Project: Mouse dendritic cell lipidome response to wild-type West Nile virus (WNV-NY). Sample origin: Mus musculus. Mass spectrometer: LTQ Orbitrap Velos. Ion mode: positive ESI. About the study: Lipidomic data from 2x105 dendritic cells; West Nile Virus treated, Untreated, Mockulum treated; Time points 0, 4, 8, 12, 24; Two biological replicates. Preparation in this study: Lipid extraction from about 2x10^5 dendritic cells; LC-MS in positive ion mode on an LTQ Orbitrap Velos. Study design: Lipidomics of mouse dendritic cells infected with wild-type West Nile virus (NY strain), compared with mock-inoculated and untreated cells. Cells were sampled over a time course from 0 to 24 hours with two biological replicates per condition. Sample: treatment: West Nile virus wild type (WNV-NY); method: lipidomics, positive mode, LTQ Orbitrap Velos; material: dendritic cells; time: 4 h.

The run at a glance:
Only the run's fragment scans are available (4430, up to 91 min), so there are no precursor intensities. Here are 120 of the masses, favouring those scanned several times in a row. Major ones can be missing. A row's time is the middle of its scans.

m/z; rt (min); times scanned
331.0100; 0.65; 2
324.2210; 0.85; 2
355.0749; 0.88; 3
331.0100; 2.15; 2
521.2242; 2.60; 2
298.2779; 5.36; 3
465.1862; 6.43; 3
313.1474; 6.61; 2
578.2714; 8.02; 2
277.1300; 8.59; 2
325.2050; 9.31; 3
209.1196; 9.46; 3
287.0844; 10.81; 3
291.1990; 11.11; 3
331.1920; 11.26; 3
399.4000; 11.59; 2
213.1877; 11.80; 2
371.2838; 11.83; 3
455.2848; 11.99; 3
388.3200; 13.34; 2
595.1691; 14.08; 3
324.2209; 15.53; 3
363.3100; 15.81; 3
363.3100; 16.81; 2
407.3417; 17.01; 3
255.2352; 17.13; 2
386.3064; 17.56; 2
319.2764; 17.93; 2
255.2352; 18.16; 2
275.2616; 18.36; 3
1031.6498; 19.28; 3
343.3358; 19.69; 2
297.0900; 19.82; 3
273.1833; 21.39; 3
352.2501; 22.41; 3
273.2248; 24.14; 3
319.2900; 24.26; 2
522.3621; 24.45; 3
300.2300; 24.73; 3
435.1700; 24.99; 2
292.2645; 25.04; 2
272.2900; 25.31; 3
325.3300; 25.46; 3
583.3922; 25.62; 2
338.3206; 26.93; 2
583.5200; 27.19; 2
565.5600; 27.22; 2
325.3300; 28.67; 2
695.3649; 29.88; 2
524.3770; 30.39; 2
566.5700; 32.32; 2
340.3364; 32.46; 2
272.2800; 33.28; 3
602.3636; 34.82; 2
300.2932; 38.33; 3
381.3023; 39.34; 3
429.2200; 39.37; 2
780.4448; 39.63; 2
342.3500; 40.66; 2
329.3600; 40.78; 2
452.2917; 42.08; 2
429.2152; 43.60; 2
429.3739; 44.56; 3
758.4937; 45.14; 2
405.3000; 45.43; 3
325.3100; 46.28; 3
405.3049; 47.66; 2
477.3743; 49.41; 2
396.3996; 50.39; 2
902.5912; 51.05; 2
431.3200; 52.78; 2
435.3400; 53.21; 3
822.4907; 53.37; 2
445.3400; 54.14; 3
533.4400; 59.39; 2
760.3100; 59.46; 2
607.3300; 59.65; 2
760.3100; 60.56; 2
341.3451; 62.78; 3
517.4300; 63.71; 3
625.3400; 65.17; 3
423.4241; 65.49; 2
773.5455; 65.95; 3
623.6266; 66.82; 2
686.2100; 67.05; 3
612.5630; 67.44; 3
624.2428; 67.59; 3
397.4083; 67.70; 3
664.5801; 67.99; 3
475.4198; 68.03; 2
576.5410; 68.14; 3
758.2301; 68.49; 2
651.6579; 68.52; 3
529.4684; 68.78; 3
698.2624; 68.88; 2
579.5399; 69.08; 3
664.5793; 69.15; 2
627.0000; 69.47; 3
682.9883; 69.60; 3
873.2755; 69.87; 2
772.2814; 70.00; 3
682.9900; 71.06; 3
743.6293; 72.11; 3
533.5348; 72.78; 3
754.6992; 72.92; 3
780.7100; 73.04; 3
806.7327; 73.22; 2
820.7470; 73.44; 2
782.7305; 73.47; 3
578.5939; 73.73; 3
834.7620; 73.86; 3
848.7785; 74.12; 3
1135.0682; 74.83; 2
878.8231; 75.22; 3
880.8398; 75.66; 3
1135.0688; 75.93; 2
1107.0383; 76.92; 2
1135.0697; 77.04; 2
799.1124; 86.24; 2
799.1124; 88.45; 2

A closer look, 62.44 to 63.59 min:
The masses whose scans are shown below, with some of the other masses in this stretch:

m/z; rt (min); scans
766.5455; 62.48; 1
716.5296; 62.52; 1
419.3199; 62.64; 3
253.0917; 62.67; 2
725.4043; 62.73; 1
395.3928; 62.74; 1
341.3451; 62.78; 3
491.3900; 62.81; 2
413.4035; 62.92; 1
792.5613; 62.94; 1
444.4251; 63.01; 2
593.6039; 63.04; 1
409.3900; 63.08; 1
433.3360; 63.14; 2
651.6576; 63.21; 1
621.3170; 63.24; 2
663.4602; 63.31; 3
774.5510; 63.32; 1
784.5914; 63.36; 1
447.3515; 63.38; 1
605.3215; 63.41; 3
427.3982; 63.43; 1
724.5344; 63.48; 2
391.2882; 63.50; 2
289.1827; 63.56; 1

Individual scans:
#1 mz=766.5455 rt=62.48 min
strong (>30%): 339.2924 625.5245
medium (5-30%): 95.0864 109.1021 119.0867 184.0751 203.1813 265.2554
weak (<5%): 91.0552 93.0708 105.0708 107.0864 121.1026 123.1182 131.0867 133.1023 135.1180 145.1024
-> The ion is C43H77NO8P+.
Fragment ions:
625.5245 C41H69O4+
339.2924 C21H39O3+
265.2554 C18H33O+
203.1813 C15H23+
184.0751 C5H15NO4P+
135.1180 C10H15+
133.1023 C10H13+
131.0867 C10H11+
123.1182 C9H15+
119.0867 C9H11+
109.1021 C8H13+
95.0864 C7H11+
93.0708 C7H9+
91.0552 C7H7+

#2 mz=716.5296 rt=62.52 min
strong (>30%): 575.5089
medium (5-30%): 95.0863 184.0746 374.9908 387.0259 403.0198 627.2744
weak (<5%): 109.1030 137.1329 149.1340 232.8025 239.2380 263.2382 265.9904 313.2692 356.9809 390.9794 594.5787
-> The ion is C39H75NO8P+.
Fragment ions:
575.5089 C37H67O4+
184.0746 C5H15NO4P+
95.0863 C7H11+

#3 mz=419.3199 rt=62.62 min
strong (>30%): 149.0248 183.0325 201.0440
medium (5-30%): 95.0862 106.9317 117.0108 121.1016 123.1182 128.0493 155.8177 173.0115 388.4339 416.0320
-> Fragments with one fitting formula: 123.1182 C9H15+, 121.1016 C9H13+, 95.0862 C7H11+. No formula scored well. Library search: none.

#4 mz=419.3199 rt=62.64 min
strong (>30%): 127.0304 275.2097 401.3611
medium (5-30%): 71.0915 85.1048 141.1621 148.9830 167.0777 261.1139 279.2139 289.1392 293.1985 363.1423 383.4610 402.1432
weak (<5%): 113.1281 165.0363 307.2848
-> Best ion formula, uncertain: C26H43O4+. This spectrum alone may not be enough to confirm it. Some main peaks are unassigned, so the spectrum may be mixed.

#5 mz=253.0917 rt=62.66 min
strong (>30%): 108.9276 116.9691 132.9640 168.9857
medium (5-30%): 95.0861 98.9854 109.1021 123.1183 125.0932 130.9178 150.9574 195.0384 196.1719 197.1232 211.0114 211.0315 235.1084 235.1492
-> Fragments with one fitting formula: 123.1183 C9H15+, 109.1021 C8H13+, 95.0861 C7H11+. No formula scored well. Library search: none.

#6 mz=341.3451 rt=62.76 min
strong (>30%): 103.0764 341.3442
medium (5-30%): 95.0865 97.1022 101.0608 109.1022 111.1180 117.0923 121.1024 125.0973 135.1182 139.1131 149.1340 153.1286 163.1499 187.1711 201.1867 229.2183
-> Likely formula C22H44O2 ([M+H]+, ion C22H45O2+).
Ranked candidates for C22H44O2 [M+H]+:
Methyl heneicosanoate, CCCCCCCCCCCCCCCCCCCCC(=O)OC, p=9%
none of these, p=91%
Fragment ions:
341.3442 C22H45O2+ (precursor)
229.2183 C14H29O2+
201.1867 C12H25O2+
187.1711 C11H23O2+
163.1499 C12H19+
153.1286 C10H17O+
149.1340 C11H17+
139.1131 C9H15O+
135.1182 C10H15+
125.0973 C8H13O+
121.1024 C9H13+
117.0923 C6H13O2+
111.1180 C8H15+
109.1022 C8H13+
103.0764 C5H11O2+
101.0608 C5H9O2+
97.1022 C7H13+
95.0865 C7H11+

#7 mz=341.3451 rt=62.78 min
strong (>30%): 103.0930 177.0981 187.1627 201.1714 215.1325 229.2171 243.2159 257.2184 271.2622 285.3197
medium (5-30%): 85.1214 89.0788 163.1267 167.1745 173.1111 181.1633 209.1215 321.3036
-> The ion is C22H45O2+. This scan alone may not settle the call. Some main peaks are unassigned, so the spectrum may be mixed.

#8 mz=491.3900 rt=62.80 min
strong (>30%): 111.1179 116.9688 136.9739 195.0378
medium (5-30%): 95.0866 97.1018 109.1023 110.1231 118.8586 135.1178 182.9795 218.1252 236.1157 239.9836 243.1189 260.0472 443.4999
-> Fragments with one fitting formula: 135.1178 C10H15+, 111.1179 C8H15+, 109.1023 C8H13+, 97.1018 C7H13+, 95.0866 C7H11+. No formula scored well. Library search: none.

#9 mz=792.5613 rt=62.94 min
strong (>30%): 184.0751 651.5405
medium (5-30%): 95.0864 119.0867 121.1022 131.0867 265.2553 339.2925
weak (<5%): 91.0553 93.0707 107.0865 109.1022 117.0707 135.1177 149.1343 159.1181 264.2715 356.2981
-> The ion is C45H79NO8P+.
Fragment ions:
651.5405 C43H71O4+
356.2981 C24H38NO+
339.2925 C21H39O3+
265.2553 C18H33O+
184.0751 C5H15NO4P+
135.1177 C10H15+
131.0867 C10H11+
121.1022 C9H13+
119.0867 C9H11+
117.0707 C9H9+
109.1022 C8H13+
107.0865 C8H11+
95.0864 C7H11+
93.0707 C7H9+
91.0553 C7H7+

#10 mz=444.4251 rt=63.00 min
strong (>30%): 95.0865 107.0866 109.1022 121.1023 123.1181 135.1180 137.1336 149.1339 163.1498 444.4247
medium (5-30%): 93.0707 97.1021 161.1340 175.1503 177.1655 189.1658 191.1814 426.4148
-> Likely formula C30H50O ([M+NH4]+, ion C30H54NO+).
Fragment ions:
444.4247 C30H54NO+ (precursor)
426.4148 C30H52N+ (H2O lost)
191.1814 C14H23+
189.1658 C14H21+
177.1655 C13H21+
175.1503 C13H19+
163.1498 C12H19+
161.1340 C12H17+
149.1339 C11H17+
137.1336 C10H17+
135.1180 C10H15+
123.1181 C9H15+
121.1023 C9H13+
109.1022 C8H13+
107.0866 C8H11+
97.1021 C7H13+
95.0865 C7H11+
93.0707 C7H9+

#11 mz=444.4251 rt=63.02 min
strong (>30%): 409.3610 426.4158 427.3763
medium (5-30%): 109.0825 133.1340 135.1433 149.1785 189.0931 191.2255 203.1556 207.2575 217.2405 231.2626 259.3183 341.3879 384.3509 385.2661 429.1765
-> The ion is C30H54NO+. This scan alone may not settle the call. Some main peaks are unassigned, so the spectrum may be mixed.

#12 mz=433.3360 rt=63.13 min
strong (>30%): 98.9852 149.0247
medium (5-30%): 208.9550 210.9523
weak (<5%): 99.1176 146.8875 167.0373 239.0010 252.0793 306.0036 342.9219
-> Best ion formula, uncertain: C27H45O4+.
Ranked candidates for C27H44O4 [M+H]+:
2-O-decyl 1-O-nonyl benzene-1,2-dicarboxylate, CCCCCCCCCCOC(=O)c1ccccc1C(=O)OCCCCCCCCC, p=16%
none of these, p=84%
Fragment ions:
149.0247 C8H5O3+

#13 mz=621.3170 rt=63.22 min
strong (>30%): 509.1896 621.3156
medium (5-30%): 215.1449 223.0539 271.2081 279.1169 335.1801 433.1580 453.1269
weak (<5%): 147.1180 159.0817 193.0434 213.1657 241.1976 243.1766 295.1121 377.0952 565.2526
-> Likely formula C33H50O7P2 ([M+H]+, ion C33H51O7P2+).
Fragment ions:
621.3156 C33H51O7P2+ (precursor)
565.2526 C29H43O7P2+ (C4H8 lost)
509.1896 C25H35O7P2+
453.1269 C21H27O7P2+
433.1580 C19H31O7P2+
377.0952 C15H23O7P2+
335.1801 C19H28O3P+
295.1121 C15H20O4P+
279.1169 C15H20O3P+
271.2081 C19H27O+
243.1766 C17H23O+
241.1976 C18H25+
223.0539 C11H12O3P+
215.1449 C15H19O+
213.1657 C16H21+
159.0817 C11H11O+
147.1180 C11H15+

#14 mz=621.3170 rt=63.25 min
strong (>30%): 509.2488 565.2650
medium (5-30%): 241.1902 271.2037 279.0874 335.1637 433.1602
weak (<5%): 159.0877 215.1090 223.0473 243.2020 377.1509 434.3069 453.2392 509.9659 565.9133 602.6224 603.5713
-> The ion is C33H51O7P2+. This scan alone may not settle the call.

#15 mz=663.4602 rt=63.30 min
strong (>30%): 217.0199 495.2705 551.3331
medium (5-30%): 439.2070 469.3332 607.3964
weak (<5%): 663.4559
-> Likely Tris(2,4-di-tert-butylphenyl)phosphate, CC(C)(C)c1ccc(OP(=O)(Oc2ccc(C(C)(C)C)cc2C(C)(C)C)Oc2ccc(C(C)(C)C)cc2C(C)(C)C)c(C(C)(C)C)c1 (C42H63O4P, [M+H]+).
Ranked candidates for C42H63O4P [M+H]+:
Tris(2,4-di-tert-butylphenyl)phosphate, CC(C)(C)c1ccc(OP(=O)(Oc2ccc(C(C)(C)C)cc2C(C)(C)C)Oc2ccc(C(C)(C)C)cc2C(C)(C)C)c(C(C)(C)C)c1, p=79%
tris(3,5-ditert-butylphenyl) phosphate, CC(C)(C)c1cc(OP(=O)(Oc2cc(C(C)(C)C)cc(C(C)(C)C)c2)Oc2cc(C(C)(C)C)cc(C(C)(C)C)c2)cc(C(C)(C)C)c1, p=4%
none of these, p=17%
Fragment ions:
663.4559 C42H64O4P+ (precursor)
607.3964 C38H56O4P+ (C4H8 lost)
551.3331 C34H48O4P+
495.2705 C30H40O4P+
439.2070 C26H32O4P+

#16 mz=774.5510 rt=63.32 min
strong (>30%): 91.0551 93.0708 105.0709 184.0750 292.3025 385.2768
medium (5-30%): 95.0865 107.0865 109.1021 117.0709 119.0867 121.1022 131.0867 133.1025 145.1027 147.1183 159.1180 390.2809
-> The ion is C45H77NO7P+.
Fragment ions:
390.2809 C20H41NO4P+
292.3025 C20H38N+
184.0750 C5H15NO4P+
159.1180 C12H15+
147.1183 C11H15+
145.1027 C11H13+
133.1025 C10H13+
131.0867 C10H11+
121.1022 C9H13+
119.0867 C9H11+
117.0709 C9H9+
109.1021 C8H13+
107.0865 C8H11+
105.0709 C8H9+
95.0865 C7H11+
93.0708 C7H9+
91.0551 C7H7+

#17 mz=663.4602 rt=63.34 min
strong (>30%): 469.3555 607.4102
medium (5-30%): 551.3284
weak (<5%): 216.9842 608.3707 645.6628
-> The ion is C42H64O4P+. This scan alone may not settle the call.

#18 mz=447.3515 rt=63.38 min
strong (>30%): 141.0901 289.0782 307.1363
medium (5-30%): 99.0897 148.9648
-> Best ion formula, uncertain: C28H47O4+. Some main peaks are unassigned, so the spectrum may be mixed.

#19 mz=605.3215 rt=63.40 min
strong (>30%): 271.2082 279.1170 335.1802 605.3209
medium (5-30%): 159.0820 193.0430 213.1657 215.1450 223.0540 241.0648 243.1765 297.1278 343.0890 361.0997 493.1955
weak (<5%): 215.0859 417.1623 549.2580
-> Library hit: Bis (2,4-di-tert-butylphenyl) pentaerythritol diphosphite; C33H50O6P2; [M+H]+; CC(C)(C)c1ccc(OP2OCC3(CO2)COP(Oc2ccc(C(C)(C)C)cc2C(C)(C)C)OC3)c(C(C)(C)C)c1.
Fragment ions:
605.3209 C33H51O6P2+ (precursor)
335.1802 C19H28O3P+
279.1170 C15H20O3P+
271.2082 C19H27O+
243.1765 C17H23O+
223.0540 C11H12O3P+
215.1450 C15H19O+
213.1657 C16H21+
159.0820 C11H11O+

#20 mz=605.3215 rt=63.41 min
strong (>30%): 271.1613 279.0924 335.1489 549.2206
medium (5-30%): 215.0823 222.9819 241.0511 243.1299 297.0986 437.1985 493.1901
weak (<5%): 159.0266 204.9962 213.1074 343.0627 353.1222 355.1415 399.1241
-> The ion is C33H51O6P2+. This scan alone may not settle the call.

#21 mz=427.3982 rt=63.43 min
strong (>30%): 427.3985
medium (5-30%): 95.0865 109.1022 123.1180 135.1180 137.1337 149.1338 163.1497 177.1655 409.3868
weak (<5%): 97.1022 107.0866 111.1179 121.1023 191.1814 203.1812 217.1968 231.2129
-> The ion is C30H51O+.
Fragment ions:
427.3985 C30H51O+ (precursor)
409.3868 C30H49+ (H2O lost)
231.2129 C17H27+
217.1968 C16H25+
203.1812 C15H23+
191.1814 C14H23+
177.1655 C13H21+
163.1497 C12H19+
149.1338 C11H17+
137.1337 C10H17+
135.1180 C10H15+
123.1180 C9H15+
121.1023 C9H13+
111.1179 C8H15+
109.1022 C8H13+
107.0866 C8H11+
97.1022 C7H13+
95.0865 C7H11+

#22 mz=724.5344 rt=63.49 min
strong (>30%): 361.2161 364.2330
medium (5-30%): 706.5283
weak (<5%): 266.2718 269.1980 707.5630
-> Best ion formula, uncertain: C41H75NO7P+. This scan alone may not settle the call.

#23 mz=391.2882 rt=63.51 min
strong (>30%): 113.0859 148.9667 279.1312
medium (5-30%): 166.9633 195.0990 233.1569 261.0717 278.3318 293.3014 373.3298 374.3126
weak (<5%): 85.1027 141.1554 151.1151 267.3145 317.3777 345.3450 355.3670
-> Best ion formula, uncertain: C24H39O4+. Some main peaks are unassigned, so the spectrum may be mixed.

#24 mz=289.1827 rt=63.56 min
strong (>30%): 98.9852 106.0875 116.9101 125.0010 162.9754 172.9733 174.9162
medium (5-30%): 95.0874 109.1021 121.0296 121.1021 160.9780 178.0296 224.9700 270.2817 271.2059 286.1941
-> Fragments with one fitting formula: 109.1021 C8H13+. No formula scored well. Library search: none.

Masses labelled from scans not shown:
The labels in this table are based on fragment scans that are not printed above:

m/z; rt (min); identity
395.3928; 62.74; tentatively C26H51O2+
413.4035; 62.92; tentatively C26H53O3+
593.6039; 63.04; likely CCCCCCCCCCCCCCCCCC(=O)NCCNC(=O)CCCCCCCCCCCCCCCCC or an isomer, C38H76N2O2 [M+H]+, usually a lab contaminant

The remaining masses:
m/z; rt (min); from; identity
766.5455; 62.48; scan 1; C43H77NO8P+
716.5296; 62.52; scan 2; C39H75NO8P+
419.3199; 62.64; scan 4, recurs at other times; tentatively C26H43O4+ (the spectrum may be mixed) (perhaps background, or a peak's tail)
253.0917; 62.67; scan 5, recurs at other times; unlabelled (perhaps background, or a peak's tail)
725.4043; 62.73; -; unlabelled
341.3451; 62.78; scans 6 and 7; probably C22H44O2 [M+H]+
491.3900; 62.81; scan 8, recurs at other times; unlabelled (perhaps background, or a peak's tail)
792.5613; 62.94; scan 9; C45H79NO8P+
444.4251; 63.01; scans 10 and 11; probably C30H50O [M+NH4]+
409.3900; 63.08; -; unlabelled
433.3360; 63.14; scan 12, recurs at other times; tentatively C27H45O4+ (perhaps background, or a peak's tail)
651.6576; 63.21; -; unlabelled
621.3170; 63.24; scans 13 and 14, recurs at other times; probably C33H50O7P2 [M+H]+ (perhaps background, or a peak's tail)
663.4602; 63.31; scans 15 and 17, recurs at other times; likely Tris(2,4-di-tert-butylphenyl)phosphate, C42H63O4P [M+H]+, usually a lab contaminant (perhaps background, or a peak's tail)
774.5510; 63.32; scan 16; C45H77NO7P+
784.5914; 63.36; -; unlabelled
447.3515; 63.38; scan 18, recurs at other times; tentatively C28H47O4+ (the spectrum may be mixed) (perhaps background, or a peak's tail)
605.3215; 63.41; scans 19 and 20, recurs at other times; putatively Bis (2,4-di-tert-butylphenyl) pentaerythritol diphosphite, C33H50O6P2 [M+H]+, usually a lab contaminant (perhaps background, or a peak's tail)
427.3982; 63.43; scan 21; C30H51O+
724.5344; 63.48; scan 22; tentatively C41H75NO7P+
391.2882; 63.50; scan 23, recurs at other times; tentatively C24H39O4+ (the spectrum may be mixed) (perhaps background, or a peak's tail)
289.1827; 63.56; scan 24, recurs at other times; unlabelled (perhaps background, or a peak's tail)